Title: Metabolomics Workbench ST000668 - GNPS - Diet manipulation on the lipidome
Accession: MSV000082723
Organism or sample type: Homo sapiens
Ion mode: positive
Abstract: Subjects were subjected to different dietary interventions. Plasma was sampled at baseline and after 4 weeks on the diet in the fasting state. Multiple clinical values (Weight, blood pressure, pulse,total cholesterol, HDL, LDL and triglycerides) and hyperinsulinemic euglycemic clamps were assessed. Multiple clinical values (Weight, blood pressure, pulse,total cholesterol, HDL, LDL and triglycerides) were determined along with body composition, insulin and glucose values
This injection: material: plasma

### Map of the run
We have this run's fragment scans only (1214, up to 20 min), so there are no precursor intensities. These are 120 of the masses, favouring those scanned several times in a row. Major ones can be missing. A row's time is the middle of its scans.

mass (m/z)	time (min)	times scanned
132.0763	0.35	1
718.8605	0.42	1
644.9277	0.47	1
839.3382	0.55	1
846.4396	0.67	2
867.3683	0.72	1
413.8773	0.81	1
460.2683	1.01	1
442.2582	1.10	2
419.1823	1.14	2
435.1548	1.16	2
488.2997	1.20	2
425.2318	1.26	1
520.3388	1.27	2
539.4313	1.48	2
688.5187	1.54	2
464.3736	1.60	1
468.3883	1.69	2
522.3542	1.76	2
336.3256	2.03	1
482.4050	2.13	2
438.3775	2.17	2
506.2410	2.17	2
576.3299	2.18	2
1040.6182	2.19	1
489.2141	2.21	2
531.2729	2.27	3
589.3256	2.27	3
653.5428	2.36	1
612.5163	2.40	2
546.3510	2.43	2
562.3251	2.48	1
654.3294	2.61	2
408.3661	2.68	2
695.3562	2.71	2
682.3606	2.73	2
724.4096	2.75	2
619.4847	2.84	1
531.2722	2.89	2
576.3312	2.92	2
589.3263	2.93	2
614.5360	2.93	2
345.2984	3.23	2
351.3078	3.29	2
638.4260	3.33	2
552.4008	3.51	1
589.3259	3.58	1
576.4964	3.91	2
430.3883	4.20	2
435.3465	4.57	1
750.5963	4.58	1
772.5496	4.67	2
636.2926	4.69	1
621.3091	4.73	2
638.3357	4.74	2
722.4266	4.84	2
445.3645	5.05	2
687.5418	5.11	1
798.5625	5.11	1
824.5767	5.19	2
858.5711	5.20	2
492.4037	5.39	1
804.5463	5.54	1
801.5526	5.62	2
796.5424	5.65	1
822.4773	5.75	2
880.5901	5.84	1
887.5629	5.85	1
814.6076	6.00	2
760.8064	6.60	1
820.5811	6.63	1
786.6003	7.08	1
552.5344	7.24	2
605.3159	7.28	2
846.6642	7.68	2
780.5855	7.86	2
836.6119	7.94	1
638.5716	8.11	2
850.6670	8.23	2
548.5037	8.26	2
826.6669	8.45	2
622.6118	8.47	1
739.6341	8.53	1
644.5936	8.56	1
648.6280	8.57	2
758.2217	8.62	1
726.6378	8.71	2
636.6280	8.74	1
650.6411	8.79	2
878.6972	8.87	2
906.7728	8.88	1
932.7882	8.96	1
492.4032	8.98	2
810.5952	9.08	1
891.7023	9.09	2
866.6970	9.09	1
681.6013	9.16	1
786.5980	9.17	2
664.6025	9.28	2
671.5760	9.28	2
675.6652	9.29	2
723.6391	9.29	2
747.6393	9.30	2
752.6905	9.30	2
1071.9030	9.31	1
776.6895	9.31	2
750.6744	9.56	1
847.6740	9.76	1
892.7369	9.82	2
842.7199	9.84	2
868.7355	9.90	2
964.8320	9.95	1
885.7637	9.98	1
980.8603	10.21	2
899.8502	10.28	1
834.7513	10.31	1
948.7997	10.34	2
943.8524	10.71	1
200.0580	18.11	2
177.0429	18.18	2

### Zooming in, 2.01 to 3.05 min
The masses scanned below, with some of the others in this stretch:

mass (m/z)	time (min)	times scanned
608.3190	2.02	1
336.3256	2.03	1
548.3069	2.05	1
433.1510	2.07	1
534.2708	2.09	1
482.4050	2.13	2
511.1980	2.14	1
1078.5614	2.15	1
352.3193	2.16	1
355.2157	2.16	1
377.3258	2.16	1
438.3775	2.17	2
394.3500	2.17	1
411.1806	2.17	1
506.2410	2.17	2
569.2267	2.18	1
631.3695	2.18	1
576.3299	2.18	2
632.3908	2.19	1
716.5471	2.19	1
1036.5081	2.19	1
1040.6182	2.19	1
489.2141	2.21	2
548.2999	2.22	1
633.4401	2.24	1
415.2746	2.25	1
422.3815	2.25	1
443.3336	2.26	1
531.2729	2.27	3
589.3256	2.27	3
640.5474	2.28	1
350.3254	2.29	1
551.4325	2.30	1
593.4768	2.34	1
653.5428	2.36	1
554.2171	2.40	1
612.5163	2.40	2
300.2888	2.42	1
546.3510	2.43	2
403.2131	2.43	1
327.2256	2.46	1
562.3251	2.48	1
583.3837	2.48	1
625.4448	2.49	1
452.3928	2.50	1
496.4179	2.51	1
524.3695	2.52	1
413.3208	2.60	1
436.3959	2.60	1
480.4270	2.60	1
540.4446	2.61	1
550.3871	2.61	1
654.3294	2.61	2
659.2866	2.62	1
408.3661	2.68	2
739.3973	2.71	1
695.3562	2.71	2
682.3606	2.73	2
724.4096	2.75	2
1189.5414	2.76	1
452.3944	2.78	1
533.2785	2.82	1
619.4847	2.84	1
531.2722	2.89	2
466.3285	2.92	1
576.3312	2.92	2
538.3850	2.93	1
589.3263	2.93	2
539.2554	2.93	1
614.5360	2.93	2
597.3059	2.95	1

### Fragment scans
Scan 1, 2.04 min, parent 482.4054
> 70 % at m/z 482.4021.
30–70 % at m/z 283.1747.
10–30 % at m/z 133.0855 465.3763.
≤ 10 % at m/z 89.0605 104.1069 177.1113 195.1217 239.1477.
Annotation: C25H56NO7+; most likely C25H52O7 as [M+NH4]+. No structure assigned. Class: Organooxygen compounds.
Peak assignments: 482.4021 C25H56NO7+ (precursor); 465.3763 C25H53O7+ (loss of NH3); 283.1747 C12H27O7+
Structure candidates for C25H52O7 [M+NH4]+, most likely first: 22% CCCCCCCCCCCCCOCCOCCOCCOCCOCCOCCO; 10% CCCCCCCCCCCC(C)OCCOCCOCCOCCOCCOCCO (in silico); 68% none of these

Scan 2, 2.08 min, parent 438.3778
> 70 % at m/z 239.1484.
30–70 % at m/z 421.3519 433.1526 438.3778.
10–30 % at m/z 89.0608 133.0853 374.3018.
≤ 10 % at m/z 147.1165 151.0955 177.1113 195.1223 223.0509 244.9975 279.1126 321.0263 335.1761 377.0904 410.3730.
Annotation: C23H52NO6+; most likely C23H48O6 as [M+NH4]+. No structure assigned.
Peak assignments: 438.3778 C23H52NO6+ (precursor); 421.3519 C23H49O6+ (loss of NH3); 239.1484 C10H23O6+
Structure candidates for C23H48O6 [M+NH4]+, most likely first: 16% 2-[2-[2-[2-(2-tridecoxyethoxy)ethoxy]ethoxy]ethoxy]ethanol, CCCCCCCCCCCCCOCCOCCOCCOCCOCCO; 6% CCCCCCCCCCCC(C)OCCOCCOCCOCCOCCO (in silico); 78% none of these

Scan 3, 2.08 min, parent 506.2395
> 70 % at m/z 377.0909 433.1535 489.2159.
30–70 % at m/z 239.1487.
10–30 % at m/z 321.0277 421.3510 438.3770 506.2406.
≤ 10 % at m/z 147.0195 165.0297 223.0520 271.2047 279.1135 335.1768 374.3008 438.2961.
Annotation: C23H42NO7P2+; most likely C23H38O7P2 as [M+NH4]+. No structure assigned.
Peak assignments: 506.2406 C23H42NO7P2+ (precursor); 489.2159 C23H39O7P2+ (loss of NH3); 433.1535 C19H31O7P2+ (loss of C4H11N); 377.0909 C15H23O7P2+; 321.0277 C11H15O7P2+; 147.0195 C5H8O3P+
Structure candidates for C23H38O7P2 [M+NH4]+, most likely first: 18% CC(C)(C)c1cc(C(C)(C)C)c(OP2OCC3(CO2)COP(=O)(O)OC3)c(C(C)(C)C)c1 (in silico); 82% none of these

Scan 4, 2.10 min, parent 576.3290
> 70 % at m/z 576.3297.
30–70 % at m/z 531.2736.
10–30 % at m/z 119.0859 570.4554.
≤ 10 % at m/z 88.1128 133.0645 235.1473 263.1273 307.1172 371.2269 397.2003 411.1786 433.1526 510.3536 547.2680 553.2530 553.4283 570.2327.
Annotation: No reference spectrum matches. Formula: undetermined. Losses from the precursor: C2H7N to 531.2736. By mass alone: 119.0859 C9H11+, 88.1128 C5H14N+.

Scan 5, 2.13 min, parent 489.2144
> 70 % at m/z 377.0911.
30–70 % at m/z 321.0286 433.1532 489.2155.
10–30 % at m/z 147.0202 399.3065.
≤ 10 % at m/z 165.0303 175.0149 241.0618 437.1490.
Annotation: Appears at about the same time as scan 3, and the two masses fit one molecule, C23H38O7P2, as [M+NH4]+ there and [M+H]+ here. The ion is then C23H39O7P2+.
Peak assignments: 489.2155 C23H39O7P2+ (precursor); 433.1532 C19H31O7P2+ (loss of C4H8); 377.0911 C15H23O7P2+; 321.0286 C11H15O7P2+; 165.0303 C5H10O4P+; 147.0202 C5H8O3P+

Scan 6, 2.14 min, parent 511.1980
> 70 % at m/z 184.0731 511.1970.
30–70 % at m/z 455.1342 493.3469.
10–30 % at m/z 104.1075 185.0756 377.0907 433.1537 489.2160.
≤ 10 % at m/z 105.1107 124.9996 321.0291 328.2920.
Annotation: Elutes with scan 3, and together they fit one molecule, C23H38O7P2, as [M+NH4]+ there and [M+Na]+ here. Going by this scan only: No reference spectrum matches. Formula: undetermined. Losses from the precursor: C4H8 to 455.1342, C6H6 to 433.1537. By mass alone: 104.1075 C5H14NO+.

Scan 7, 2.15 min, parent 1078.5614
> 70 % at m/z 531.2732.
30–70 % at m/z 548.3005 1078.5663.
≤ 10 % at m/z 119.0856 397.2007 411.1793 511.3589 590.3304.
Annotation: Tentative composition C66H80NO12+. Another ion of the same compound would help confirm this. Much of the strong signal is not assigned to this ion.

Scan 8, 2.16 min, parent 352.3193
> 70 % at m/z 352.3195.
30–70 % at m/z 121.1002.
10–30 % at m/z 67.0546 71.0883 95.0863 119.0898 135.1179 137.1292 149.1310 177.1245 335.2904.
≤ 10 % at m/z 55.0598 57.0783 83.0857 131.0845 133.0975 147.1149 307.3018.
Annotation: Composition C22H42NO2+; not identified further.

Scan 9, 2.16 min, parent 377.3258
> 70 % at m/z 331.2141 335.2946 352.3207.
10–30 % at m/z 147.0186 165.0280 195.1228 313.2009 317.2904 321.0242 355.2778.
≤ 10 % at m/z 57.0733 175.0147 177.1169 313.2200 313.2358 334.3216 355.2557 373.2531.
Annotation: Tentative composition C21H45O5+. This scan alone may not settle the call. Much of the strong signal is not assigned to this ion.

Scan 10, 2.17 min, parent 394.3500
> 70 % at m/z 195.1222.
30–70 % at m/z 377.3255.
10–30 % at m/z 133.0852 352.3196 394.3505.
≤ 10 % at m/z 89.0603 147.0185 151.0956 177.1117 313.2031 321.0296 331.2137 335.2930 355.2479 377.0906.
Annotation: C21H48NO5+; most likely C21H44O5 as [M+NH4]+. No structure assigned. Class: Organooxygen compounds.
Peak assignments: 394.3505 C21H48NO5+ (precursor); 377.3255 C21H45O5+ (loss of NH3); 195.1222 C8H19O5+
Structure candidates for C21H44O5 [M+NH4]+, most likely first: 26% 2-[2-[2-(2-tridecoxyethoxy)ethoxy]ethoxy]ethanol, CCCCCCCCCCCCCOCCOCCOCCOCCO; 3% 2-[2-[2-[2-(11-methyldodecoxy)ethoxy]ethoxy]ethoxy]ethanol, CC(C)CCCCCCCCCCOCCOCCOCCOCCO; 71% none of these

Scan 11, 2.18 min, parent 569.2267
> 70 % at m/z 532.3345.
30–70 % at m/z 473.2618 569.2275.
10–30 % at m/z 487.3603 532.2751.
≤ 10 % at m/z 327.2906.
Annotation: Tentative composition C33H38KO6+. Another ion of the same compound would help confirm this. Much of the strong signal is not assigned to this ion.

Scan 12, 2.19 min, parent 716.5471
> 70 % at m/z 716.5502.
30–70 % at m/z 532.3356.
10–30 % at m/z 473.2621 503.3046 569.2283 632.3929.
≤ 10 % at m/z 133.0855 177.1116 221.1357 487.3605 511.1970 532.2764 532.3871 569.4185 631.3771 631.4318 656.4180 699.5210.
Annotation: Tentative composition C36H78NO12+. This scan alone may not settle the call.

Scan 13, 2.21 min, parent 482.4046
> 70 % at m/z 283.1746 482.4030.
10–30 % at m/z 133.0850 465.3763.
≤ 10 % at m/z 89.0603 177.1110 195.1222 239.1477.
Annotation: C25H56NO7+; most likely C25H52O7 as [M+NH4]+. No structure assigned.
Peak assignments: 482.4030 C25H56NO7+ (precursor); 465.3763 C25H53O7+ (loss of NH3); 283.1746 C12H27O7+
Structure candidates for C25H52O7 [M+NH4]+, most likely first: 22% CCCCCCCCCCCCCOCCOCCOCCOCCOCCOCCO; 10% CCCCCCCCCCCC(C)OCCOCCOCCOCCOCCOCCO (in silico); 68% none of these

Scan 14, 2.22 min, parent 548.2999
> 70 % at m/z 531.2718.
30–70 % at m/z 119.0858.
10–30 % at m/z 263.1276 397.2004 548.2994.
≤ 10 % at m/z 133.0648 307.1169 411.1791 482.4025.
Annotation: C33H42NO6+; most likely C33H38O6 as [M+NH4]+. No structure assigned.
Peak assignments: 548.2994 C33H42NO6+ (precursor); 531.2718 C33H39O6+ (loss of NH3); 411.1791 C24H27O6+; 397.2004 C24H29O5+; 307.1169 C16H19O6+; 263.1276 C15H19O4+; 133.0648 C9H9O+; 119.0858 C9H11+

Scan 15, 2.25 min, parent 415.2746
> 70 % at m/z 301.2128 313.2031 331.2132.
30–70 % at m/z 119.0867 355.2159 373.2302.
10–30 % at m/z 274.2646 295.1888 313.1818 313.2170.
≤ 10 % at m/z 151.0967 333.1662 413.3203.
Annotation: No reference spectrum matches. Formula: undetermined. Losses from the precursor: C3H6 to 373.2302. By mass alone: 119.0867 C9H11+.

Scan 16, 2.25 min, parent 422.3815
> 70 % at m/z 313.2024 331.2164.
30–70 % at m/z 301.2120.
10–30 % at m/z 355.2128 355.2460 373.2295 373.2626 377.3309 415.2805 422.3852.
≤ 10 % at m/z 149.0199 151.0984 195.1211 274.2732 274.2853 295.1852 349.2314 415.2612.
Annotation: Tentative composition C23H52NO5+. This scan alone may not settle the call. Much of the strong signal is not assigned to this ion.

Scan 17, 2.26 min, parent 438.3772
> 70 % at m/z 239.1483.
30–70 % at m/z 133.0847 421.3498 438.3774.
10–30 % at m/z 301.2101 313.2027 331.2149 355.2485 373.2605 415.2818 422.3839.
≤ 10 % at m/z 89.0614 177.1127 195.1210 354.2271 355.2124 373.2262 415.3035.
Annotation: Tentative composition C23H52NO6+.

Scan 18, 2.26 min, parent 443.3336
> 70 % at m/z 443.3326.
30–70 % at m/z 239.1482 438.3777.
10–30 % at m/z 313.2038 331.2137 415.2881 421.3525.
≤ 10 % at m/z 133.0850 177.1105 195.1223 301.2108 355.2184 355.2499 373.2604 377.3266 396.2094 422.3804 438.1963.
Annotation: Tentative composition C23H48NaO6+. This scan alone may not settle the call.

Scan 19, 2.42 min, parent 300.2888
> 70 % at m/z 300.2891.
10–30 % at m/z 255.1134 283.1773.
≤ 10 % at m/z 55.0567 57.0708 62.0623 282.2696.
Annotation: Tentative composition C18H38NO2+.

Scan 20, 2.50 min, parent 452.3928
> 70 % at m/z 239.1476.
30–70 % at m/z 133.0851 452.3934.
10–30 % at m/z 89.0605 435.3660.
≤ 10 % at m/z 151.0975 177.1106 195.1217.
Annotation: C24H54NO6+; most likely C24H50O6 as [M+NH4]+. No structure assigned. Class: Organooxygen compounds.
Peak assignments: 452.3934 C24H54NO6+ (precursor); 435.3660 C24H51O6+ (loss of NH3); 239.1476 C10H23O6+
Structure candidates for C24H50O6 [M+NH4]+, most likely first: 43% CCCCCCCCCCCCCCOCCOCCOCCOCCOCCO; 5% CCCCCCCCCCCCC(C)OCCOCCOCCOCCOCCO (in silico); 52% none of these

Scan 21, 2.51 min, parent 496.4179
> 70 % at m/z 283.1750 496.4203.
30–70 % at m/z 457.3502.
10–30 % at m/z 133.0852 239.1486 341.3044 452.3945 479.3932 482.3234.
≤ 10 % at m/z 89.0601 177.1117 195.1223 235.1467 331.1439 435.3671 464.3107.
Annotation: C26H58NO7+; most likely C26H54O7 as [M+NH4]+. No structure assigned. Class: Organooxygen compounds.
Peak assignments: 496.4203 C26H58NO7+ (precursor); 479.3932 C26H55O7+ (loss of NH3); 435.3671 C24H51O6+ (loss of C2H7NO); 283.1750 C12H27O7+; 239.1486 C10H23O6+

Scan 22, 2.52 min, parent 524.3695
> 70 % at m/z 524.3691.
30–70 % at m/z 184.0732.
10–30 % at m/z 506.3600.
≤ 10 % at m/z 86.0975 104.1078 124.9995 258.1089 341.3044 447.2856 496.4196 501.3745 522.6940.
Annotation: lysophosphatidylcholine; LPC 18:0; C26H54NO7P; [M+H]+.
Peak assignments: 524.3691 C26H55NO7P+ (precursor); 506.3600 C26H53NO6P+ (loss of H2O); 341.3044 C21H41O3+; 184.0732 C5H15NO4P+; 124.9995 C2H6O4P+; 104.1078 C5H14NO+

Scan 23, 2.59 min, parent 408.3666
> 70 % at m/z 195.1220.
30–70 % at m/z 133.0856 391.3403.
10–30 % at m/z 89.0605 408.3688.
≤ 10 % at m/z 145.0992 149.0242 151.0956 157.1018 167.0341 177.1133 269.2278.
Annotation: C22H50NO5+; most likely C22H46O5 as [M+NH4]+. No structure assigned.
Peak assignments: 408.3688 C22H50NO5+ (precursor); 391.3403 C22H47O5+ (loss of NH3); 195.1220 C8H19O5+; 151.0956 C6H15O4+
Structure candidates for C22H46O5 [M+NH4]+, most likely first: 50% 2-[2-[2-(2-tetradecoxyethoxy)ethoxy]ethoxy]ethanol, CCCCCCCCCCCCCCOCCOCCOCCOCCO; 50% none of these

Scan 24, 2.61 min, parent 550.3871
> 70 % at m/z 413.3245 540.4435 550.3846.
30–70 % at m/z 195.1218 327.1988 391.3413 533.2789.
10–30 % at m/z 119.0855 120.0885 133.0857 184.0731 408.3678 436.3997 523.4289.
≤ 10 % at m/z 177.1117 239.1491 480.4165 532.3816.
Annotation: lysophosphatidylcholine; LPC 20:1; C28H56NO7P; [M+H]+.
Peak assignments: 550.3846 C28H57NO7P+ (precursor); 184.0731 C5H15NO4P+; 119.0855 C9H11+

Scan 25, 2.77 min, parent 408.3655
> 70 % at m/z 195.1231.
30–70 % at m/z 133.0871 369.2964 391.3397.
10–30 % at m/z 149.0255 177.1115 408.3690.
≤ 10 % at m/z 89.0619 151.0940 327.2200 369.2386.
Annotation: C22H50NO5+; most likely C22H46O5 as [M+NH4]+. No structure assigned.
Peak assignments: 408.3690 C22H50NO5+ (precursor); 391.3397 C22H47O5+ (loss of NH3); 195.1231 C8H19O5+
Structure candidates for C22H46O5 [M+NH4]+, most likely first: 50% 2-[2-[2-(2-tetradecoxyethoxy)ethoxy]ethoxy]ethanol, CCCCCCCCCCCCCCOCCOCCOCCOCCO; 50% none of these

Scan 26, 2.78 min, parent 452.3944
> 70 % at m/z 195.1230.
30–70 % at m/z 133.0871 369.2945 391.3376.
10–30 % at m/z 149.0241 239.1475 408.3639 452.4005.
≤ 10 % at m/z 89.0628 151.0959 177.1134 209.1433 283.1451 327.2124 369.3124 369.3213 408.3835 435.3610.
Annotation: Tentative composition C24H54NO6+. Another ion of the same compound would help confirm this.

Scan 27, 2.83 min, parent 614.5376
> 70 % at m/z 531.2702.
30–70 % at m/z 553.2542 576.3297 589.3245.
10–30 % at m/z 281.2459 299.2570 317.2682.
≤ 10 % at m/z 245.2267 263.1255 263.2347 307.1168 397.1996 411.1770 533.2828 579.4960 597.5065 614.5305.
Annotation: Tentative composition C36H72NO6+. This scan alone may not settle the call. Much of the strong signal is not assigned to this ion.

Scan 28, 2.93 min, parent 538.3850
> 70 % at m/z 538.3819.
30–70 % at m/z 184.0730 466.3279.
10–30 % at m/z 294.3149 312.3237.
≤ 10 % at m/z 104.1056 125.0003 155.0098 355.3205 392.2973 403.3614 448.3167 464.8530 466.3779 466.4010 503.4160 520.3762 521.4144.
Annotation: LPC 19:0, C27H56NO7P, [M+H]+; lysophosphatidylcholine by its class-specific fragments.
Peak assignments: 538.3819 C27H57NO7P+ (precursor); 520.3762 C27H55NO6P+ (loss of H2O); 466.4010 C25H57NO4P+ (loss of C2O3); 466.3279 C23H49NO6P+ (loss of C4H8O); 448.3167 C23H47NO5P+ (loss of C4H10O2); 294.3149 C20H40N+; 184.0730 C5H15NO4P+

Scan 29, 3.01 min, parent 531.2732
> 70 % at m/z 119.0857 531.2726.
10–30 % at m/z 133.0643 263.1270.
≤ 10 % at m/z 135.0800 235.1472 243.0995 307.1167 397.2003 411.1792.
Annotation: Tentative composition C33H39O6+. Another ion of the same compound would help confirm this.
Peak assignments: 531.2726 C33H39O6+ (precursor); 411.1792 C24H27O6+; 397.2003 C24H29O5+; 307.1167 C16H19O6+; 263.1270 C15H19O4+; 235.1472 C18H19+; 133.0643 C9H9O+; 119.0857 C9H11+

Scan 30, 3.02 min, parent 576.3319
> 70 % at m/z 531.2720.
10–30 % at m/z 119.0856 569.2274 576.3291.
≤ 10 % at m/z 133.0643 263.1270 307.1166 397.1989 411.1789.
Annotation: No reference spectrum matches. Formula candidates: C35H46NO6+, score 0.19. By mass alone: 119.0856 C9H11+.

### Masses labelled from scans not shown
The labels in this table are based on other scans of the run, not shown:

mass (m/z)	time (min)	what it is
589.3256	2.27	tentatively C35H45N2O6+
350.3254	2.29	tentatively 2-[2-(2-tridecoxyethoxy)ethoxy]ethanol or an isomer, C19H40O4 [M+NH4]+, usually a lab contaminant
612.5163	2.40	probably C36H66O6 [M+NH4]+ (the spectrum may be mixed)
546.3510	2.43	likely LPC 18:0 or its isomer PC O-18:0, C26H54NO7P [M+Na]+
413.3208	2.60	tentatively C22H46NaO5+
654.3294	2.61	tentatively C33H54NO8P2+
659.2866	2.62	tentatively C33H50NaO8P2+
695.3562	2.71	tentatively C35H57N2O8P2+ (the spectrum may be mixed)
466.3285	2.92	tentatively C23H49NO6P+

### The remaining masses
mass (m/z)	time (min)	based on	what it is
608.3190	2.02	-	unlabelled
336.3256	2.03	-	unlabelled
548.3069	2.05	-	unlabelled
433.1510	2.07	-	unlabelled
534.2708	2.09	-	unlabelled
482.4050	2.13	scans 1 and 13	probably C25H52O7 [M+NH4]+, in a PEG-type series, so probably a contaminant
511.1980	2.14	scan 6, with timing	probably [M+Na]+ of the molecule that gives 506.2410 (C23H38O7P2)
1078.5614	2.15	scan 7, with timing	probably [2M+NH4]+ of the molecule that gives 548.2999 (C33H38O6)
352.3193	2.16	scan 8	probably C22H42NO2+
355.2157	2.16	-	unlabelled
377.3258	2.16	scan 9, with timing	probably [M+H]+ of the molecule that gives 394.3500 (C21H44O5), in a PEG-type series, so probably a contaminant
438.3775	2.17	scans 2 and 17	probably C23H48O6 [M+NH4]+, in a PEG-type series, so probably a contaminant
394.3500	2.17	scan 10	probably C21H44O5 [M+NH4]+, in a PEG-type series, so probably a contaminant
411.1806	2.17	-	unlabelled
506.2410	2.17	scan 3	probably C23H38O7P2 [M+NH4]+
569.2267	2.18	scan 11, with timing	probably [M+K]+ of the molecule that gives 548.2999 (C33H38O6)
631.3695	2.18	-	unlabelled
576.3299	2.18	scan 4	unlabelled
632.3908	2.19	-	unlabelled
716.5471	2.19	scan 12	tentatively C36H78NO12+
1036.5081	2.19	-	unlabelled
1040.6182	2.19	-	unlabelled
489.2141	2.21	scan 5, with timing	probably [M+H]+ of the molecule that gives 506.2410 (C23H38O7P2)
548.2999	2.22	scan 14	probably C33H38O6 [M+NH4]+
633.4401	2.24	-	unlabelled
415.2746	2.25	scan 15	unlabelled
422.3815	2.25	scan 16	tentatively C23H52NO5+ (the spectrum may be mixed)
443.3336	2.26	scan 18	tentatively C23H48NaO6+
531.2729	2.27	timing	probably [M+H]+ of the molecule that gives 548.2999 (C33H38O6)
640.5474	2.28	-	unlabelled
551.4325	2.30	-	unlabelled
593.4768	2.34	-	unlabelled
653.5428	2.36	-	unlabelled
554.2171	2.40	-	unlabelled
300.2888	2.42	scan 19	tentatively C18H38NO2+
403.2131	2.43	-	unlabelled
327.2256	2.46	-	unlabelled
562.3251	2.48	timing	probably [M+K]+ of the molecule that gives 524.3695 (LPC 18:0)
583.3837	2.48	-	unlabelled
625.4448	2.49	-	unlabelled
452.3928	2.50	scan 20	probably C24H50O6 [M+NH4]+, in a PEG-type series, so probably a contaminant
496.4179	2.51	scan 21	probably C26H54O7 [M+NH4]+, in a PEG-type series, so probably a contaminant
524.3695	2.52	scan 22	LPC 18:0, C26H54NO7P [M+H]+
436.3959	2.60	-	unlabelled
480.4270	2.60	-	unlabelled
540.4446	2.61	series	probably an ethoxylated polymer, one of a series 44.026 Da apart in neutral mass
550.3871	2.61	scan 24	LPC 20:1, C28H56NO7P [M+H]+
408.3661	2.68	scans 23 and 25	probably C22H46O5 [M+NH4]+, in a PEG-type series, so probably a contaminant
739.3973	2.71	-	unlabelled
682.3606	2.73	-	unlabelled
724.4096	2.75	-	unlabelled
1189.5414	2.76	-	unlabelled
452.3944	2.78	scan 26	tentatively C24H54NO6+, in a PEG-type series, so probably a contaminant
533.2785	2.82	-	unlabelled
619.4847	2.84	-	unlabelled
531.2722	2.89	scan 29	tentatively C33H39O6+
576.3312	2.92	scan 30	unlabelled
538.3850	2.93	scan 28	LPC 19:0, C27H56NO7P [M+H]+
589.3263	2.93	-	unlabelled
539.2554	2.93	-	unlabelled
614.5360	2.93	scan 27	tentatively C36H72NO6+ (the spectrum may be mixed)
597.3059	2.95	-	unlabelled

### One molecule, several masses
- At 2.17 min, 2 masses probably come from one molecule, C21H44O5, in a PEG-type series, so probably a contaminant: 394.3500 [M+NH4]+ and 377.3258 [M+H]+.
- At 2.17 min, 3 masses probably come from one molecule, C23H38O7P2: 506.2410 [M+NH4]+, 489.2141 [M+H]+ and 511.1980 [M+Na]+.
- At 2.22 min, 4 masses probably come from one molecule, C33H38O6: 548.2999 [M+NH4]+, 531.2729 [M+H]+, 569.2267 [M+K]+ and 1078.5614 [2M+NH4]+.
- At 2.52 min, 2 masses probably come from one molecule, LPC 18:0 (C26H54NO7P): 524.3695 [M+H]+ and 562.3251 [M+K]+.